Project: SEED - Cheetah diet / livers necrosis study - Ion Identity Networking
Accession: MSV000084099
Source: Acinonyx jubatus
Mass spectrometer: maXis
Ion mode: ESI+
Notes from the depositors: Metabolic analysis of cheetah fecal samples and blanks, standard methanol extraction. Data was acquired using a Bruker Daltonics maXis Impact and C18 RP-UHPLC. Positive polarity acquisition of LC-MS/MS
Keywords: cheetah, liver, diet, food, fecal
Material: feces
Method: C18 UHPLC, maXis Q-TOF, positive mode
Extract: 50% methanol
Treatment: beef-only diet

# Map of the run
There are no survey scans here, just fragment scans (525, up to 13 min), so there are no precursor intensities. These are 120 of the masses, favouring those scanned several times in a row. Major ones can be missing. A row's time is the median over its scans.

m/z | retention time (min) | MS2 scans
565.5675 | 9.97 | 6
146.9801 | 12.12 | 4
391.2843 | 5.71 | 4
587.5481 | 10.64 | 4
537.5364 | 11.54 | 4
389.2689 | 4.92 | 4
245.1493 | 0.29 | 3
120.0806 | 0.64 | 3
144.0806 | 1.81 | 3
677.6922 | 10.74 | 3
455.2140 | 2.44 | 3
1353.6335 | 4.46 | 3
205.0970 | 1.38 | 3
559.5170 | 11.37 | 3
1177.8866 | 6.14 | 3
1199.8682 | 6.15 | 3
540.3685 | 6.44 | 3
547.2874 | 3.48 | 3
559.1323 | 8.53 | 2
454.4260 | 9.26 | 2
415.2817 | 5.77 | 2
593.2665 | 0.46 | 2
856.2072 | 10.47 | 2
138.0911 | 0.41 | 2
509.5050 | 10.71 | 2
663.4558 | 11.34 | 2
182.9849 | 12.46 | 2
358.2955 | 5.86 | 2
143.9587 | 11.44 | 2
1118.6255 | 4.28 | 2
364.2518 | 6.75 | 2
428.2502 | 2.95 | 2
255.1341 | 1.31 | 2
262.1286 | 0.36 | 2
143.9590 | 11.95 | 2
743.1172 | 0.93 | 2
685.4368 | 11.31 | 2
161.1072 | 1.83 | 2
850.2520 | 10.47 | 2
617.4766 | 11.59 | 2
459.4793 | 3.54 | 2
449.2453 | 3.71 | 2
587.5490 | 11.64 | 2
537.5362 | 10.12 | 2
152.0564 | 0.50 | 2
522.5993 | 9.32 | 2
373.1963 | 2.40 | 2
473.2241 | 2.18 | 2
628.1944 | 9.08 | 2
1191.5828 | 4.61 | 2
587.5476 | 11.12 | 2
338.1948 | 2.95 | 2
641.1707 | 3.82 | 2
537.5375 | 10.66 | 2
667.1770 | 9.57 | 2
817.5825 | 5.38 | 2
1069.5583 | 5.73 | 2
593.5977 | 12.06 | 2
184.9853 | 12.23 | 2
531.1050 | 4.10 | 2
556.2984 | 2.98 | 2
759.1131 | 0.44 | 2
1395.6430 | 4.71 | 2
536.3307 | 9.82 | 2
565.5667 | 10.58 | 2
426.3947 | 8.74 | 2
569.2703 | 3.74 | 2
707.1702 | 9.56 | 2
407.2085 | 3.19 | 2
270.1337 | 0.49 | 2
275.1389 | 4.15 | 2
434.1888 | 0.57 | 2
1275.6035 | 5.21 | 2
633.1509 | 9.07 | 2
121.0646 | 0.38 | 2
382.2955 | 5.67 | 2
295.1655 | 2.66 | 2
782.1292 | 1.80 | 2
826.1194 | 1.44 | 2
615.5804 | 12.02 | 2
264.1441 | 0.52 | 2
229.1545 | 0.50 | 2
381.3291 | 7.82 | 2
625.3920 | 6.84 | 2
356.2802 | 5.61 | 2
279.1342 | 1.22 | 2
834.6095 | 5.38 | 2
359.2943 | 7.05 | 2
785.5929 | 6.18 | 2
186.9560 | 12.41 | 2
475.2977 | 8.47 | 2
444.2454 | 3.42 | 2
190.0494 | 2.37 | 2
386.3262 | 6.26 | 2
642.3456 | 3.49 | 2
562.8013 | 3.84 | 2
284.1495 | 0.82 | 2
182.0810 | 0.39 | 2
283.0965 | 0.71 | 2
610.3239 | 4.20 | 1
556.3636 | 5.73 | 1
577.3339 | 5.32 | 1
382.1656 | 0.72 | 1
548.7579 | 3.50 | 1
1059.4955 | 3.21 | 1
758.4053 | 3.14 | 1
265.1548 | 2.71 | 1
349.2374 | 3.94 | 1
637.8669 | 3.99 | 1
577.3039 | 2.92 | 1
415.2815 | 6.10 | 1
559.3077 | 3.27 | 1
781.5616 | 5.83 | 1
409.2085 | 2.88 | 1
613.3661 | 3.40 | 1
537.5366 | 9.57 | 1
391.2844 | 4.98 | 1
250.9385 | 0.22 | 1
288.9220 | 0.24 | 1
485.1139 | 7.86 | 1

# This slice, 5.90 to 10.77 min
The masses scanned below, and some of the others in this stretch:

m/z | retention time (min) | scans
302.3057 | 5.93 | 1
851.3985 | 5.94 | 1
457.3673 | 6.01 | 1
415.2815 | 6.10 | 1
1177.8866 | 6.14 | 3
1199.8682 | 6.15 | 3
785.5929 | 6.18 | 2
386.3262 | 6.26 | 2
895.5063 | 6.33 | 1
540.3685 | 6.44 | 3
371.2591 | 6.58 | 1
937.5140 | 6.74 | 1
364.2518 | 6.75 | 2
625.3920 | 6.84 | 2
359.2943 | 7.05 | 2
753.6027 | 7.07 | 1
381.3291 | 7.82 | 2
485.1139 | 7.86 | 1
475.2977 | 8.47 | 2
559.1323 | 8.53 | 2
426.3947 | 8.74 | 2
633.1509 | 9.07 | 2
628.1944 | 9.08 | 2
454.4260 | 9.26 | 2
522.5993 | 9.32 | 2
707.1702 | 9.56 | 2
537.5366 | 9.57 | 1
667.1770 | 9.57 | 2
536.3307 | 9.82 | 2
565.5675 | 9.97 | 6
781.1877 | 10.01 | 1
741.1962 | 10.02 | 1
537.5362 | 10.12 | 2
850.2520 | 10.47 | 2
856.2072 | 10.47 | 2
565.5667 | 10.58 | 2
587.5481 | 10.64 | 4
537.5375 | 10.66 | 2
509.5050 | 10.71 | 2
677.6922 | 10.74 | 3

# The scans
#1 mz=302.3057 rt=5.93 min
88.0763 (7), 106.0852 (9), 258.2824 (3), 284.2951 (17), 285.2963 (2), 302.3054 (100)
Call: Composition C18H40NO2+; not identified further.
Annotated peaks: 302.3054 = precursor; 284.2951 = C18H38NO+ (loss of H2O)

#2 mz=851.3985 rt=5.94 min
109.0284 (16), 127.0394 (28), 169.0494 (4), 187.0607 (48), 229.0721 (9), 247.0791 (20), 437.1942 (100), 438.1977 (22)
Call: Composition C48H60NaO12+; not identified further. Class: Steroids and steroid derivatives.
Annotated peaks: 247.0791 = C8H16NaO7+; 187.0607 = C8H11O5+; 169.0494 = C8H9O4+; 127.0394 = C6H7O3+; 109.0284 = C6H5O2+

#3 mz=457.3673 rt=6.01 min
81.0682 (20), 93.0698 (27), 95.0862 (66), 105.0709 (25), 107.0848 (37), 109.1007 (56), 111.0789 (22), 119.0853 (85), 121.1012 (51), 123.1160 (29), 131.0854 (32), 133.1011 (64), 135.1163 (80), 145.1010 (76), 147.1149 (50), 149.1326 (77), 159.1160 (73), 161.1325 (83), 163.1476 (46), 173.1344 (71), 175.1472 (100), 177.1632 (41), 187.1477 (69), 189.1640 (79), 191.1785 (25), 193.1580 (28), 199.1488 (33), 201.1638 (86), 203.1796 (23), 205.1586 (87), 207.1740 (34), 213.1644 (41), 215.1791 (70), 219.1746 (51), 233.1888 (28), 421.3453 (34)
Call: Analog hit: Soyaspongenol C | CC1(C)C=CC2(C)CCC3(C)C(=CCC4C5(C)CCC(O)C(C)(CO)C5CCC43C)C2C1 | [M+H]+ | delta +15.9949 | +O. Ion C30H49O3+, neutral C30H48O3. Probably an extra oxygen (hydroxylated or oxidized form); the site is not known. The link is tentative.
Annotated peaks: 233.1888 = C16H25O+; 219.1746 = C15H23O+; 215.1791 = C16H23+; 213.1644 = C16H21+; 207.1740 = C14H23O+; 205.1586 = C14H21O+; 203.1796 = C15H23+; 201.1638 = C15H21+; 199.1488 = C15H19+; 193.1580 = C13H21O+; 191.1785 = C14H23+; 189.1640 = C14H21+; 187.1477 = C14H19+; 177.1632 = C13H21+; 175.1472 = C13H19+; 163.1476 = C12H19+; 161.1325 = C12H17+; 159.1160 = C12H15+; 149.1326 = C11H17+; 145.1010 = C11H13+; 135.1163 = C10H15+; 133.1011 = C10H13+; 131.0854 = C10H11+; 123.1160 = C9H15+; 121.1012 = C9H13+; 119.0853 = C9H11+; 109.1007 = C8H13+; 107.0848 = C8H11+; 95.0862 = C7H11+; 93.0698 = C7H9+

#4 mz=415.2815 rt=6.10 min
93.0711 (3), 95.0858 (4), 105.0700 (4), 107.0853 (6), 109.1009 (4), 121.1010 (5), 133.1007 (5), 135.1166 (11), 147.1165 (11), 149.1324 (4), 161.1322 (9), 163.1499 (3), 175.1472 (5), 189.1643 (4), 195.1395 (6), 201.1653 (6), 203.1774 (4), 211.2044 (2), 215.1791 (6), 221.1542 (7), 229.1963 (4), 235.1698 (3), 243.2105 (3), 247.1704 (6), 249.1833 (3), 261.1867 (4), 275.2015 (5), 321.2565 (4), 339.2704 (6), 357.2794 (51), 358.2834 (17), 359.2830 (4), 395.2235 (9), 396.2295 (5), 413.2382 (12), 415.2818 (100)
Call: Composition C24H40NaO4+; not identified further. Class: Steroids and steroid derivatives.
Annotated peaks: 415.2818 = precursor; 357.2794 = C24H37O2+; 321.2565 = C24H33+; 249.1833 = C14H26NaO2+; 243.2105 = C18H27+; 235.1698 = C15H23O2+; 221.1542 = C14H21O2+; 215.1791 = C16H23+; 211.2044 = C14H27O+; 189.1643 = C14H21+; 175.1472 = C13H19+; 161.1322 = C12H17+; 149.1324 = C11H17+; 147.1165 = C11H15+; 135.1166 = C10H15+; 133.1007 = C10H13+; 121.1010 = C9H13+; 109.1009 = C8H13+; 107.0853 = C8H11+; 105.0700 = C8H9+; 95.0858 = C7H11+

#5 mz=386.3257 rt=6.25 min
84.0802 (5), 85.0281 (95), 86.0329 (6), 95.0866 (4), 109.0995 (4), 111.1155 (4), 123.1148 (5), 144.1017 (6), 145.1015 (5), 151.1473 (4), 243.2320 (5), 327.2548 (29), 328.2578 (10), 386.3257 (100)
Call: acylcarnitine; CAR 15:0; C22H43NO4; [M+H]+. The spectrum gives chain length, not branching or attachment site.
Annotated peaks: 386.3257 = precursor; 243.2320 = C15H31O2+; 151.1473 = C11H19+; 145.1015 = C11H13+; 144.1017 = C7H14NO2+; 85.0281 = C4H5O2+; 84.0802 = C5H10N+

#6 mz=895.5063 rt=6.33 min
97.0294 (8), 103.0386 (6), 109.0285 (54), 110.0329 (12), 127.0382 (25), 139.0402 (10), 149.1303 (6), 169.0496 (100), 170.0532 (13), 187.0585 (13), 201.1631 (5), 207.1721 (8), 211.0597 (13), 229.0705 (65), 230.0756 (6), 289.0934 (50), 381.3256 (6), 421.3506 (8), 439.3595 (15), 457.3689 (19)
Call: Composition C47H75O16+; not identified further. Class: Prenol lipids.
Annotated peaks: 457.3689 = C30H49O3+; 421.3506 = C23H49O6+; 229.0705 = C10H13O6+; 211.0597 = C10H11O5+; 201.1631 = C15H21+; 169.0496 = C8H9O4+; 127.0382 = C6H7O3+; 109.0285 = C6H5O2+; 103.0386 = C4H7O3+

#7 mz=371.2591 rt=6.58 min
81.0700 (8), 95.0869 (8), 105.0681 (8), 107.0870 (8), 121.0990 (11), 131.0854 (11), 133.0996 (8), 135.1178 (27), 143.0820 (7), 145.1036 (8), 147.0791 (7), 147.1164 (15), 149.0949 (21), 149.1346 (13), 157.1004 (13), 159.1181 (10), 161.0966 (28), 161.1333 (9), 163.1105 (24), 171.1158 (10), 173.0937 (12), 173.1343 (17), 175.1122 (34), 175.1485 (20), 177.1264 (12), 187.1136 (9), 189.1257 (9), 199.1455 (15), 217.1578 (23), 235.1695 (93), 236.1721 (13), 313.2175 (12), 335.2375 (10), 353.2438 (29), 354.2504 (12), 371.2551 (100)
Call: C24H34O3, [M+H]+, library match (level 2). SMILES CC(CCC(=O)O)C1CCC2C3=CC=C4CC(=O)CCC4(C)C3CCC21C.
Annotated peaks: 371.2551 = precursor; 335.2375 = C24H31O+ (loss of 2 H2O); 235.1695 = C15H23O2+; 217.1578 = C15H21O+; 177.1264 = C12H17O+; 175.1485 = C13H19+; 175.1122 = C12H15O+; 171.1158 = C13H15+; 161.1333 = C12H17+; 161.0966 = C11H13O+; 157.1004 = C12H13+; 147.1164 = C11H15+; 131.0854 = C10H11+

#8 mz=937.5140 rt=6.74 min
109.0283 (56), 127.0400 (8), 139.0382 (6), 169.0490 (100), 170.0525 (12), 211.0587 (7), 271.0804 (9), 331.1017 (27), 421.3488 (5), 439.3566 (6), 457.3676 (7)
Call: Composition C49H77O17+; not identified further. Class: Prenol lipids.
Annotated peaks: 457.3676 = C30H49O3+; 439.3566 = C30H47O2+; 331.1017 = C14H19O9+; 271.0804 = C12H15O7+; 169.0490 = C8H9O4+; 139.0382 = C7H7O3+; 109.0283 = C6H5O2+

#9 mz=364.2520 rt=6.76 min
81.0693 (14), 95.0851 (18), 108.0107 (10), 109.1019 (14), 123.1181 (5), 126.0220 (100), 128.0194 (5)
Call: C18H37NO4S, seen as [M+H]+. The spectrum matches Tau-C16:0, CCCCCCCCCCCCCCCC(=O)NCCS(=O)(=O)O (MSI level 2). The spectrum does not place double bonds or branches. Class: Lipids and lipid-like molecules > Fatty Acyls.
Annotated peaks: 126.0220 = C2H8NO3S+; 109.1019 = C8H13+; 108.0107 = C2H6NO2S+; 95.0851 = C7H11+; 81.0693 = C6H9+

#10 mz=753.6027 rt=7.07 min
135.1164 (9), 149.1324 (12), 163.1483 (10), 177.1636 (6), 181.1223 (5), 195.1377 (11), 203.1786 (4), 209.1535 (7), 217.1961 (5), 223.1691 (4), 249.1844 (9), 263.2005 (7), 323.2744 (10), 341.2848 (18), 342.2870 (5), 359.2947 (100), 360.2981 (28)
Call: Composition C48H81O6+; not identified further. Class: Steroids and steroid derivatives.
Annotated peaks: 359.2947 = C24H39O2+; 341.2848 = C24H37O+; 323.2744 = C24H35+; 263.2005 = C17H27O2+; 249.1844 = C16H25O2+; 223.1691 = C14H23O2+; 209.1535 = C13H21O2+; 203.1786 = C15H23+; 195.1377 = C12H19O2+; 181.1223 = C11H17O2+; 177.1636 = C13H21+; 163.1483 = C12H19+; 149.1324 = C11H17+; 135.1164 = C10H15+

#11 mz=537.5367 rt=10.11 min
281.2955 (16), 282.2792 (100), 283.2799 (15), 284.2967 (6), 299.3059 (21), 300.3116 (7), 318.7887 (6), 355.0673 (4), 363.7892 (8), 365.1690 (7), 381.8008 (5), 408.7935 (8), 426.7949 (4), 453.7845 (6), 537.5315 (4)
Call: Tentatively N-[2-(hexadecanoylamino)ethyl]hexadecanamide, CCCCCCCCCCCCCCCC(=O)NCCNC(=O)CCCCCCCCCCCCCCC or a related isomer (C34H68N2O2, [M+H]+). Class: Fatty Acyls. This scan alone may not settle the call.
Annotated peaks: 537.5315 = precursor; 299.3059 = C18H39N2O+; 282.2792 = C18H36NO+; 281.2955 = C18H37N2+

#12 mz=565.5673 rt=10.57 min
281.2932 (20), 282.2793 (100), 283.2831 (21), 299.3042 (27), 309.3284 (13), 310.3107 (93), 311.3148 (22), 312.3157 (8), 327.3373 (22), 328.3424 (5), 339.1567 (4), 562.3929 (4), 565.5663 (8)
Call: [M+H]+ of C36H72N2O2; probably N-[2-(hexadecanoylamino)ethyl]octadecanamide, CCCCCCCCCCCCCCCCCC(=O)NCCNC(=O)CCCCCCCCCCCCCCC or a near isomer. Class: Fatty Acyls.
Annotated peaks: 565.5663 = precursor; 327.3373 = C20H43N2O+; 310.3107 = C20H40NO+; 299.3042 = C18H39N2O+; 282.2793 = C18H36NO+

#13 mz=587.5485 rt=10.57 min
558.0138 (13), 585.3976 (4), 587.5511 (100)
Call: Comes out with scan 12, and together they fit one molecule, C36H72N2O2, as [M+H]+ there and [M+Na]+ here. So this ion is probably C36H72N2NaO2+.

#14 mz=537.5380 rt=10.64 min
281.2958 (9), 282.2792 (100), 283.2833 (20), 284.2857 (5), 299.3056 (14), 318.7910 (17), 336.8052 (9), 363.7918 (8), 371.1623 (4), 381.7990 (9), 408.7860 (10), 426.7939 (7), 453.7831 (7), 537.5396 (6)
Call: Tentatively N-[2-(hexadecanoylamino)ethyl]hexadecanamide, CCCCCCCCCCCCCCCC(=O)NCCNC(=O)CCCCCCCCCCCCCCC or a related isomer (C34H68N2O2, [M+H]+).
Annotated peaks: 537.5396 = precursor; 299.3056 = C18H39N2O+; 282.2792 = C18H36NO+; 281.2958 = C18H37N2+

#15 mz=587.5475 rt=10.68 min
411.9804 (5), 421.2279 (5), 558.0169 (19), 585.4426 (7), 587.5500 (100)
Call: Comes out with scan 12, and together they fit one molecule, C36H72N2O2, as [M+H]+ there and [M+Na]+ here. That would make the ion C36H72N2NaO2+.

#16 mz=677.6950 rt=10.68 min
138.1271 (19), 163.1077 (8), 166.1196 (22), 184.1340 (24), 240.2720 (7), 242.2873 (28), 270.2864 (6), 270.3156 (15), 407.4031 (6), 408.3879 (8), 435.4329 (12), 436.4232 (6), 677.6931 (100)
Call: Small ions: 163.1077 C6H15N2O3+, 138.1271 C9H16N+.

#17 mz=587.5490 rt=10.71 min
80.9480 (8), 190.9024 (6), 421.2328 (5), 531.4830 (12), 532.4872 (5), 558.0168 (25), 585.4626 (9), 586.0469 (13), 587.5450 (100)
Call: Appears at about the same time as scan 12, and together they fit one molecule, C36H72N2O2, as [M+H]+ there and [M+Na]+ here. The ion is then C36H72N2NaO2+.

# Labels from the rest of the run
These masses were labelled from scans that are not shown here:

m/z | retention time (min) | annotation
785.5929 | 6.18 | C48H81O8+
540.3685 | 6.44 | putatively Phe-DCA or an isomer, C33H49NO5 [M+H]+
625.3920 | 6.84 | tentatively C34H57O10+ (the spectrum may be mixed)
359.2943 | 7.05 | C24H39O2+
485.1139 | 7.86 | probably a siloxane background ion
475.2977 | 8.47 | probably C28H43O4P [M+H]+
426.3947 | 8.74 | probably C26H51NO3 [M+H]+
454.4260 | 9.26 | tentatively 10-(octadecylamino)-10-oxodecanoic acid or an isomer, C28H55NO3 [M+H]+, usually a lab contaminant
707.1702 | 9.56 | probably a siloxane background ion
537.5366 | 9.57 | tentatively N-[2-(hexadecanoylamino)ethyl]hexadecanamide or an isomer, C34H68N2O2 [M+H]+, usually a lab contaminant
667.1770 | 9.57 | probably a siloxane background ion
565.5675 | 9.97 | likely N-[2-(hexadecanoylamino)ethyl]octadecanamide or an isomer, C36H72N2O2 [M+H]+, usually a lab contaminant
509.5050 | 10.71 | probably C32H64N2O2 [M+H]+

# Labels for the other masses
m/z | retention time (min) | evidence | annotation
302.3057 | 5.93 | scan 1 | C18H40NO2+
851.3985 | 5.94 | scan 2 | C48H60NaO12+
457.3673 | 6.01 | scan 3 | probably C30H48O3 [M+H]+
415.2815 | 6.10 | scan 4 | C24H40NaO4+
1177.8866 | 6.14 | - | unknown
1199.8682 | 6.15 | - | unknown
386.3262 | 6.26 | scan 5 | CAR 15:0, C22H43NO4 [M+H]+
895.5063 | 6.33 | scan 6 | C47H75O16+
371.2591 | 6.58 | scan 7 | putatively CC(CCC(=O)O)C1CCC2C3=CC=C4CC(=O)CCC4(C)C3CCC21C, C24H34O3 [M+H]+
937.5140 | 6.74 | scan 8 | C49H77O17+
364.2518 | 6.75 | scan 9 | putatively Tau-C16:0 or an isomer, C18H37NO4S [M+H]+
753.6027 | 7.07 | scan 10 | C48H81O6+
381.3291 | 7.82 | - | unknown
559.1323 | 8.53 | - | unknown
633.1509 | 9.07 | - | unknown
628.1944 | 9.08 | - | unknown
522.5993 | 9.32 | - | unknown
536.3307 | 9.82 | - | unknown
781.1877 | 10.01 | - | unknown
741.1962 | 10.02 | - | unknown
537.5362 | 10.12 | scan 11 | tentatively N-[2-(hexadecanoylamino)ethyl]hexadecanamide or an isomer, C34H68N2O2 [M+H]+, usually a lab contaminant
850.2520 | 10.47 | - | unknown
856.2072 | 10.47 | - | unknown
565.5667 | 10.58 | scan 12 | likely N-[2-(hexadecanoylamino)ethyl]octadecanamide or an isomer, C36H72N2O2 [M+H]+, usually a lab contaminant
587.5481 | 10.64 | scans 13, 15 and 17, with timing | probably [M+Na]+ of the molecule that gives 565.5667 (likely N-[2-(hexadecanoylamino)ethyl]octadecanamide or an isomer), usually a lab contaminant
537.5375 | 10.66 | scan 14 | tentatively N-[2-(hexadecanoylamino)ethyl]hexadecanamide or an isomer, C34H68N2O2 [M+H]+, usually a lab contaminant
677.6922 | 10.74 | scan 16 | unknown

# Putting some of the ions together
- At 10.58 min, 2 masses probably come from one molecule, likely N-[2-(hexadecanoylamino)ethyl]octadecanamide or an isomer (C36H72N2O2), usually a lab contaminant: 565.5667 [M+H]+ and 587.5481 [M+Na]+.